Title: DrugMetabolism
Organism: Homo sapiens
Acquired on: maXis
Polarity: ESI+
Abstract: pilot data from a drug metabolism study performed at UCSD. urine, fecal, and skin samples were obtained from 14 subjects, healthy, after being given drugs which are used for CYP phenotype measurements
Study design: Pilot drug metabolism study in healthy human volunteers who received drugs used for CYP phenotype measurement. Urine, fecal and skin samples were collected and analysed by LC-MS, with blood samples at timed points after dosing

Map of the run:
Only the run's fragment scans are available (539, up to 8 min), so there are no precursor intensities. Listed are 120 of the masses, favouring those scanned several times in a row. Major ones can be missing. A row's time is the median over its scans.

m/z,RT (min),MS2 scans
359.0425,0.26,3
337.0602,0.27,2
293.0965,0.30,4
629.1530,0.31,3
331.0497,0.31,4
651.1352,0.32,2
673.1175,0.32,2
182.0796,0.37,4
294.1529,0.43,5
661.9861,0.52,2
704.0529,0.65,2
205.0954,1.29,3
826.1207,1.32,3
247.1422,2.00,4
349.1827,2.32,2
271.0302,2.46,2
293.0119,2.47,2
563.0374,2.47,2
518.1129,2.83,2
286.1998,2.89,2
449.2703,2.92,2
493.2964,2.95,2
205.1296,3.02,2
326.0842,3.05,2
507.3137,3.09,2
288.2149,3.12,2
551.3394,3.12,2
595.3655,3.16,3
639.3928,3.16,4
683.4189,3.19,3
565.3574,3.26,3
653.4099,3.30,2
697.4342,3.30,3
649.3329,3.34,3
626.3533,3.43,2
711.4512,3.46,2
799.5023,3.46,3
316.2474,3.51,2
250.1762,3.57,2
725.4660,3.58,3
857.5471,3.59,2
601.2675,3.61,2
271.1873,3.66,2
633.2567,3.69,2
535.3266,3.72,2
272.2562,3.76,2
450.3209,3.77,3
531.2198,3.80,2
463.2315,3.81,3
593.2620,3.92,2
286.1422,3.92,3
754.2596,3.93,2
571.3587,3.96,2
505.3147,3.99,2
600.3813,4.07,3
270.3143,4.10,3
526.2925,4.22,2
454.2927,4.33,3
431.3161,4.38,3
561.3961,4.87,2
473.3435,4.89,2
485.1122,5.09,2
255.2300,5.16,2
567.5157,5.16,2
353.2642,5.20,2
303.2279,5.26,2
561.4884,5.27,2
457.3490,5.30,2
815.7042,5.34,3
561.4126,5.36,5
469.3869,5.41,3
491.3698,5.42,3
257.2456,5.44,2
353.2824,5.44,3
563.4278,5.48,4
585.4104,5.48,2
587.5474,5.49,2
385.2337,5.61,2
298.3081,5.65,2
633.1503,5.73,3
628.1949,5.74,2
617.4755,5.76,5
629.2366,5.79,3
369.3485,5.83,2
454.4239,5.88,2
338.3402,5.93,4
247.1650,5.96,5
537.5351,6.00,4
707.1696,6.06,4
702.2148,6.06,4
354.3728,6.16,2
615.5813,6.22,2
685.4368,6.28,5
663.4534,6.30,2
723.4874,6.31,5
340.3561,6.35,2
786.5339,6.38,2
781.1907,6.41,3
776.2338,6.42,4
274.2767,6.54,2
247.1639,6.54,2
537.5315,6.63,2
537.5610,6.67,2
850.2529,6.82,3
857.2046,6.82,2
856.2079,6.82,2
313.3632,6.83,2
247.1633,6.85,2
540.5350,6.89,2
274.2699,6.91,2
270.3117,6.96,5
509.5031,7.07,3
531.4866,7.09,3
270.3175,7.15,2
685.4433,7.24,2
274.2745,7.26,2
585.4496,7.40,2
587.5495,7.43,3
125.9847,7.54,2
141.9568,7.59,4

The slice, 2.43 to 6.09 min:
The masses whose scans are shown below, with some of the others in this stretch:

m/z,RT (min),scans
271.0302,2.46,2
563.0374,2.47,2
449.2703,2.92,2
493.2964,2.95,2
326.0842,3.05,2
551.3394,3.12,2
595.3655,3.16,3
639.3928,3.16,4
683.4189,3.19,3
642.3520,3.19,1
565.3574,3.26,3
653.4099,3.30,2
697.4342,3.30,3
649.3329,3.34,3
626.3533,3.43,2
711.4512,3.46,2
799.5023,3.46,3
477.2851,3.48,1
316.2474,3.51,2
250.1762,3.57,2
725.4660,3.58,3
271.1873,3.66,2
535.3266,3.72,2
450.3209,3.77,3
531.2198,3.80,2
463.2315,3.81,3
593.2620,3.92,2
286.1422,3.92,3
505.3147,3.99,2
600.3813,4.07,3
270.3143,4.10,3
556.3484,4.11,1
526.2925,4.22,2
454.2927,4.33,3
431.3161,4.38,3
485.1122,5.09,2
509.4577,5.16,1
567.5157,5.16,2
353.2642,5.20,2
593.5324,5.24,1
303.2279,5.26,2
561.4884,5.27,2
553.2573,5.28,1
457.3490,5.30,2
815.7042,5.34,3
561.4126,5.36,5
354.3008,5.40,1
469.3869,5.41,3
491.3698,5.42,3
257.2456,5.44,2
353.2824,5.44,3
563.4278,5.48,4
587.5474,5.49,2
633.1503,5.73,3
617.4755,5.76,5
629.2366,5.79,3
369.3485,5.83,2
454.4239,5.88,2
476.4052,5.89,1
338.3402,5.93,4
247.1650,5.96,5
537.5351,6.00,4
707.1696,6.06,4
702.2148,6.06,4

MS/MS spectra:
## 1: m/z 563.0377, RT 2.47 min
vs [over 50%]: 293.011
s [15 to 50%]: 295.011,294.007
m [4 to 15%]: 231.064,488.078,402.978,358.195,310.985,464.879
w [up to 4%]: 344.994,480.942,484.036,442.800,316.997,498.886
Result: Ranked ion formulas (unconfirmed): C16H19O22+, score 0.14. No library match.

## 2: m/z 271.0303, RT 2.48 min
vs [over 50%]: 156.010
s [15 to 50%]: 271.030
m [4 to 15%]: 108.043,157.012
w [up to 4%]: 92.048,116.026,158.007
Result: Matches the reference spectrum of sulfamethizole. Formula C9H10N4O2S2, ion [M+H]+, structure Cc1nnc(NS(=O)(=O)c2ccc(N)cc2)s1. Belongs to Benzene and substituted derivatives.
Fragment ions: 92.048 C6H6N+ from *c1ccc(N)cc1; 116.026 C3H6N3S+; 156.010 C6H6NO2S+ from *S(=O)(=O)c1ccc(N)cc1; 158.007 C6H8NS2+; 271.030 C9H11N4O2S2+ (precursor)

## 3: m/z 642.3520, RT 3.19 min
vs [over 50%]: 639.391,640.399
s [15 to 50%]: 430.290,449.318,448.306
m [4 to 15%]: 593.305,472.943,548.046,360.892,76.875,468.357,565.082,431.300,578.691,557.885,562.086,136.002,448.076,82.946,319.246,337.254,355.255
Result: Best ion formula, uncertain: C32H52NO12+. A better scan would help confirm this. Some main peaks are unassigned, so the spectrum may be mixed.

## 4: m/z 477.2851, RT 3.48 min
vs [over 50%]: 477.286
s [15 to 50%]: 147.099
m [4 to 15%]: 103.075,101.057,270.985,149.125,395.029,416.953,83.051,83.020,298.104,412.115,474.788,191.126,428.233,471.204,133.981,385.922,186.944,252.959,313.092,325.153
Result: Best ion formula, uncertain: C27H41O7+. Another ion of the same compound would help confirm this.

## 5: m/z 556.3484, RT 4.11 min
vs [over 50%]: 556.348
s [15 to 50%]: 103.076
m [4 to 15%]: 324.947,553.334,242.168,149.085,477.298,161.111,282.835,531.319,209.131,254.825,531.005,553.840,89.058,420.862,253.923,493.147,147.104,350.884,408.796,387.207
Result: Fragments with one fitting formula: 103.076 C5H11O2+, 89.058 C4H9O2+. Possible markers: 89.058 (polyethylene glycol unit). No formula scored well. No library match.

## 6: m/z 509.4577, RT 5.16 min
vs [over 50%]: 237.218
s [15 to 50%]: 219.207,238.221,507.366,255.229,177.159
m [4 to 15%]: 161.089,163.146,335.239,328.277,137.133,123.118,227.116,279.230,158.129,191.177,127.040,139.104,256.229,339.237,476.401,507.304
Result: Best ion formula, uncertain: C32H61O4+. Likely class: Fatty Acyls.
Fragment ions: 127.040 C6H7O3+; 137.133 C10H17+; 163.146 C12H19+; 191.177 C14H23+; 219.207 C16H27+; 237.218 C16H29O+; 255.229 C16H31O2+; 279.230 C18H31O2+

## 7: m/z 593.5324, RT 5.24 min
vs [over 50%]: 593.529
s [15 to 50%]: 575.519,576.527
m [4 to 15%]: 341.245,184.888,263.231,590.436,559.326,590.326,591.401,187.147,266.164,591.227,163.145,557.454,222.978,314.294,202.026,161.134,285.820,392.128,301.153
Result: Losses from the precursor: H2O to 575.519. No formula scored well. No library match.

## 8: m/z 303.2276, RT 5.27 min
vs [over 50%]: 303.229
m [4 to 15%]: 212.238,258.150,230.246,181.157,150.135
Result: Ion formula C18H32NaO2+; adduct and structure open. Another ion of the same compound would help confirm this.

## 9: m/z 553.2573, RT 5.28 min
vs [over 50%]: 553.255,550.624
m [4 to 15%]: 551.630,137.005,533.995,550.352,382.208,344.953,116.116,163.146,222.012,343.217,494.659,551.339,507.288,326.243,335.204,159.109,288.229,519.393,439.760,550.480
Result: Fragments with one fitting formula: 116.116 C5H14N3+. No formula scored well. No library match.

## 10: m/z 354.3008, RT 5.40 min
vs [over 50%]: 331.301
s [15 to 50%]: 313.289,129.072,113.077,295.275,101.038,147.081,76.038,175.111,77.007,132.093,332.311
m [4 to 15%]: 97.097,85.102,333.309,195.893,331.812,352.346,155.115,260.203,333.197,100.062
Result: Fragments with one fitting formula: 101.038 C8H5+, 85.102 C6H13+, 76.038 C2H6NO2+. No formula scored well. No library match.

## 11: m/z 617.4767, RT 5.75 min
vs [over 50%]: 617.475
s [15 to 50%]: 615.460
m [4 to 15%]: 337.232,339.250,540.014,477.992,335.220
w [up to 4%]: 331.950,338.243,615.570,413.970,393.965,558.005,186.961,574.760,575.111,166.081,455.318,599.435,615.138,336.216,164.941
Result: Best ion formula, uncertain: C36H66NaO6+. A better scan would help confirm this.

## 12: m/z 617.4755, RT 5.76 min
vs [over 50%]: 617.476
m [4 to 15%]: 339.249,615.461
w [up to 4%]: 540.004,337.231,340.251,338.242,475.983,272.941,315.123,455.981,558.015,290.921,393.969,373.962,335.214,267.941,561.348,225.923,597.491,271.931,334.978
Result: Best ion formula, uncertain: C36H66NaO6+. A better scan would help confirm this.

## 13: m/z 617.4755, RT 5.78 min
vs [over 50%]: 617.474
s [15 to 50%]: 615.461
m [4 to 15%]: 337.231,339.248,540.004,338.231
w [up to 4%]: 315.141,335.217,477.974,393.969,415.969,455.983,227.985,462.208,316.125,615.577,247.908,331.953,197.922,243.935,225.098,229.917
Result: Best ion formula, uncertain: C36H66NaO6+.

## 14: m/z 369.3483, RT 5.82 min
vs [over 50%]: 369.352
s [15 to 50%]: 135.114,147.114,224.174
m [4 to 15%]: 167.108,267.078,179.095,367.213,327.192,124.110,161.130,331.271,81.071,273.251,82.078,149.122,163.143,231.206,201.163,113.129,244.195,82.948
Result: Best ion formula, uncertain: C27H45+. This spectrum alone may not be enough to confirm it.

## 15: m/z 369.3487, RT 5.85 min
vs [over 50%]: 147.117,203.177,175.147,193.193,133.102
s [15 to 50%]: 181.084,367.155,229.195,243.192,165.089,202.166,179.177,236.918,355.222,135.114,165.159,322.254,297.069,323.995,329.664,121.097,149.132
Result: Fragments with one fitting formula: 149.132 C11H17+, 147.117 C11H15+. Ranked ion formulas (unconfirmed): C22H45N2O2+, score 0.29; C27H45+, score 0.14. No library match.

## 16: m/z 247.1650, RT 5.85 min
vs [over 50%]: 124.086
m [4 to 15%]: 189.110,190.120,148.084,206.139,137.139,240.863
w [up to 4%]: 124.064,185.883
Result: Best ion formula, uncertain: C12H19N6+. A better scan would help confirm this.
Fragment ions: 124.086 C6H10N3+; 206.139 C10H16N5+ (loss of C2H3N)

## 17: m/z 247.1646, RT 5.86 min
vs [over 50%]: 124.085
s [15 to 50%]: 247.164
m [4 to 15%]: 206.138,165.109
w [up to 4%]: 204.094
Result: Best ion formula, uncertain: C12H19N6+.
Fragment ions: 124.085 C6H10N3+; 206.138 C10H16N5+ (loss of C2H3N); 247.164 C12H19N6+ (precursor)

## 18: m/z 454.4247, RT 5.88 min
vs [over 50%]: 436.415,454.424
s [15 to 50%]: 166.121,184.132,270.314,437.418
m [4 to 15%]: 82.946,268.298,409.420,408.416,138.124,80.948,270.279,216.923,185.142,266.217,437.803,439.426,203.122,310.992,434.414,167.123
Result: [M+H]+ of C28H55NO3; a weak lead is 10-(octadecylamino)-10-oxodecanoic acid, CCCCCCCCCCCCCCCCCCNC(=O)CCCCCCCCC(=O)O or something close to it. Likely class: Fatty Acyls.
Fragment ions: 166.121 C10H16NO+; 184.132 C10H18NO2+; 268.298 C18H38N+; 270.279 C17H36NO+; 270.314 C18H40N+; 408.416 C27H54NO+ (loss of CH2O2); 436.415 C28H54NO2+ (loss of H2O); 454.424 C28H56NO3+ (precursor)

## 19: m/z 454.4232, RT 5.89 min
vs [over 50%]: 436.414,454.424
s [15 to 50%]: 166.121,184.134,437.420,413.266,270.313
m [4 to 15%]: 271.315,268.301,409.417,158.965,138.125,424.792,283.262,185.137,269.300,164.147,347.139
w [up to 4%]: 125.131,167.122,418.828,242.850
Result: [M+H]+ of C28H55NO3; a weak lead is 10-(octadecylamino)-10-oxodecanoic acid, CCCCCCCCCCCCCCCCCCNC(=O)CCCCCCCCC(=O)O or something close to it. Likely class: Fatty Acyls.
Fragment ions: 166.121 C10H16NO+; 184.134 C10H18NO2+; 268.301 C18H38N+; 270.313 C18H40N+; 283.262 C18H35O2+; 436.414 C28H54NO2+ (loss of H2O); 454.424 C28H56NO3+ (precursor)

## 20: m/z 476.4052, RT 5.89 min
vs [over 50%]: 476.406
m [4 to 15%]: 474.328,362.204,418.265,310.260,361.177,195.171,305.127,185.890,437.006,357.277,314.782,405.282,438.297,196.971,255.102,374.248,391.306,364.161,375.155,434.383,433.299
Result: Elutes with scan 18, and together they fit one molecule, C28H55NO3, as [M+H]+ there and [M+Na]+ here. That would make the ion C28H55NNaO3+.

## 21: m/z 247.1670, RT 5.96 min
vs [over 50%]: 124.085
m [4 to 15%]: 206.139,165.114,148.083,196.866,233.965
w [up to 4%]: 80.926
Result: Best ion formula, uncertain: C12H19N6+.
Fragment ions: 124.085 C6H10N3+; 165.114 C8H13N4+ (loss of C4H6N2); 206.139 C10H16N5+ (loss of C2H3N)

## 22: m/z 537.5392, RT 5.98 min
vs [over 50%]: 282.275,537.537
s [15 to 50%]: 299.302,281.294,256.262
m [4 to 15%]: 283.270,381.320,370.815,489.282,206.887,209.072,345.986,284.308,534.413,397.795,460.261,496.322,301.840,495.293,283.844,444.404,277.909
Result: [M+H]+ of C34H68N2O2; a weak lead is N-[2-(hexadecanoylamino)ethyl]hexadecanamide, CCCCCCCCCCCCCCCC(=O)NCCNC(=O)CCCCCCCCCCCCCCC or something close to it. Likely class: Fatty Acyls. A better scan would help confirm this.
Fragment ions: 256.262 C16H34NO+; 281.294 C18H37N2+; 282.275 C18H36NO+; 283.270 C17H35N2O+; 299.302 C18H39N2O+; 537.537 C34H69N2O2+ (precursor)

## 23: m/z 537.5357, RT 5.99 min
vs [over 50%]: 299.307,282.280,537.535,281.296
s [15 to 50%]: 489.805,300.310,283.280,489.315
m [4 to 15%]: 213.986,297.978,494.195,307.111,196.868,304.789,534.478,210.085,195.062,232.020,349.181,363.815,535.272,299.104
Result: Best ion formula, uncertain: C34H69N2O2+.

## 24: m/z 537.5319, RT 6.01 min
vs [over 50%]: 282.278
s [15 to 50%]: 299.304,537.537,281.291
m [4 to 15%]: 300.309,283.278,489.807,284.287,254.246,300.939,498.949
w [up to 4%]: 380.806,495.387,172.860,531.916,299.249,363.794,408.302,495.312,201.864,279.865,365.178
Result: [M+H]+ of C34H68N2O2; a weak lead is N-[2-(hexadecanoylamino)ethyl]hexadecanamide, CCCCCCCCCCCCCCCC(=O)NCCNC(=O)CCCCCCCCCCCCCCC or something close to it. Likely class: Fatty Acyls. A better scan would help confirm this.
Fragment ions: 254.246 C16H32NO+; 282.278 C18H36NO+; 299.304 C18H39N2O+; 537.537 C34H69N2O2+ (precursor)

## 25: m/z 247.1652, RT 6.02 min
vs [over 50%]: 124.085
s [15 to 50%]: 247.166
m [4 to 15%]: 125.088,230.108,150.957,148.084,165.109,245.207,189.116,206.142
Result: Best ion formula, uncertain: C12H19N6+. A better scan would help confirm this.
Fragment ions: 124.085 C6H10N3+; 247.166 C12H19N6+ (precursor)

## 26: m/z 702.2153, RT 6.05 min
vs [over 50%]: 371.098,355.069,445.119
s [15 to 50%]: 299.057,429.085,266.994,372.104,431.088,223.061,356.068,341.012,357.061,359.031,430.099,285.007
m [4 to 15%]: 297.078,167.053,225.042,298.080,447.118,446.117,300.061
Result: Reads as siloxane background ion.

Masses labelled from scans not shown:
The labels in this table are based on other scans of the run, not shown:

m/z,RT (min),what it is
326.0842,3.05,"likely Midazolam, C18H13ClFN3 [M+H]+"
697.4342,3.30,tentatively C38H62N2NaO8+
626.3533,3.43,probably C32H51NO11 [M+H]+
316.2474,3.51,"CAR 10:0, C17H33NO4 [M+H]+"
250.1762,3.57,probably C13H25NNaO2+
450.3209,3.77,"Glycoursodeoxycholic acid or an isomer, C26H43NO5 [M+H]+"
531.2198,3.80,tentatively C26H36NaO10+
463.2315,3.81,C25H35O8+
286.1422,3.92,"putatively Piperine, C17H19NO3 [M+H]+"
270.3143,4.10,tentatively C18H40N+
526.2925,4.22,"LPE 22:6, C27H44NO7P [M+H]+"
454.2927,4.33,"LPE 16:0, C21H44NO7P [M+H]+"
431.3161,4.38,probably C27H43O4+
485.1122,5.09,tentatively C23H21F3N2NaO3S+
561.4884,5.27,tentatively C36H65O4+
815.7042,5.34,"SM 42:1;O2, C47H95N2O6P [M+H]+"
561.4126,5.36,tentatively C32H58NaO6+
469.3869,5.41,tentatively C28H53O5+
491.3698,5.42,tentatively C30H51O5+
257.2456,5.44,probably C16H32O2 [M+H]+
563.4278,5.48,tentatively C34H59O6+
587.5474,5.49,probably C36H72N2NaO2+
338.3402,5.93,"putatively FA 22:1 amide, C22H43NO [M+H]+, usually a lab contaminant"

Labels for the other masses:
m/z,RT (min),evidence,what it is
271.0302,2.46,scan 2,"putatively sulfamethizole, C9H10N4O2S2 [M+H]+, often an added standard"
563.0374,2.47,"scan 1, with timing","probably [2M+Na]+ of the molecule that gives 271.0302 (putatively sulfamethizole), often an added standard"
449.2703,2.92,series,"probably an ethoxylated polymer, in a series with steps of C2H4O"
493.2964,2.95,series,"probably an ethoxylated polymer, in a series with steps of C2H4O"
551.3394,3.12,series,"probably an ethoxylated polymer, in a series with steps of C2H4O"
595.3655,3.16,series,"probably an ethoxylated polymer, in a series with steps of C2H4O"
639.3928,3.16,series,"probably an ethoxylated polymer, in a series with steps of C2H4O"
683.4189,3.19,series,"probably an ethoxylated polymer, in a series with steps of C2H4O"
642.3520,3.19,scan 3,tentatively C32H52NO12+ (the spectrum may be mixed)
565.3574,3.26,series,"probably an ethoxylated polymer, in a series with steps of C2H4O"
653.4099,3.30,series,"probably an ethoxylated polymer, in a series with steps of C2H4O"
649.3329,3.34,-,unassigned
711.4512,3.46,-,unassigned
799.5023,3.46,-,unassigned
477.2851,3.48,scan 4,tentatively C27H41O7+
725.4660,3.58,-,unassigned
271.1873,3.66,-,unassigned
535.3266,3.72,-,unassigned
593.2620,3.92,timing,probably [2M+Na]+ of the molecule that gives 286.1422 (putatively Piperine)
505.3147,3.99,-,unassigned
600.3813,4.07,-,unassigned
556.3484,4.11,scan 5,unassigned
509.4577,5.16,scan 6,tentatively C32H61O4+
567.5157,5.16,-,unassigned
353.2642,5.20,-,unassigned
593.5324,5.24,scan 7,unassigned
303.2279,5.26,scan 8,probably C18H32NaO2+
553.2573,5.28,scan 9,unassigned
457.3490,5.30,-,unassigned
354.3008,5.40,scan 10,unassigned
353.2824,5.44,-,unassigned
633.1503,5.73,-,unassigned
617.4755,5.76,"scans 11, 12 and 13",tentatively C36H66NaO6+
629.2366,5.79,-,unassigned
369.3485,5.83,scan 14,tentatively C27H45+
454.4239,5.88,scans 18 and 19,"tentatively 10-(octadecylamino)-10-oxodecanoic acid or an isomer, C28H55NO3 [M+H]+, usually a lab contaminant"
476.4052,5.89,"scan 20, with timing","probably [M+Na]+ of the molecule that gives 454.4239 (tentatively 10-(octadecylamino)-10-oxodecanoic acid or an isomer), usually a lab contaminant"
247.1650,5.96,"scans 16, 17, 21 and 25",tentatively C12H19N6+
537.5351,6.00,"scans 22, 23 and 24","tentatively N-[2-(hexadecanoylamino)ethyl]hexadecanamide or an isomer, C34H68N2O2 [M+H]+, usually a lab contaminant"
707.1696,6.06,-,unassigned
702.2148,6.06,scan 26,probably a siloxane background ion

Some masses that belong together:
- At 2.46 min, 2 masses probably come from one molecule, putatively sulfamethizole (C9H10N4O2S2), often an added standard: 271.0302 [M+H]+ and 563.0374 [2M+Na]+.
- At 3.92 min, 2 masses probably come from one molecule, putatively Piperine (C17H19NO3): 286.1422 [M+H]+ and 593.2620 [2M+Na]+.
- At 5.88 min, 2 masses probably come from one molecule, tentatively 10-(octadecylamino)-10-oxodecanoic acid or an isomer (C28H55NO3), usually a lab contaminant: 454.4239 [M+H]+ and 476.4052 [M+Na]+.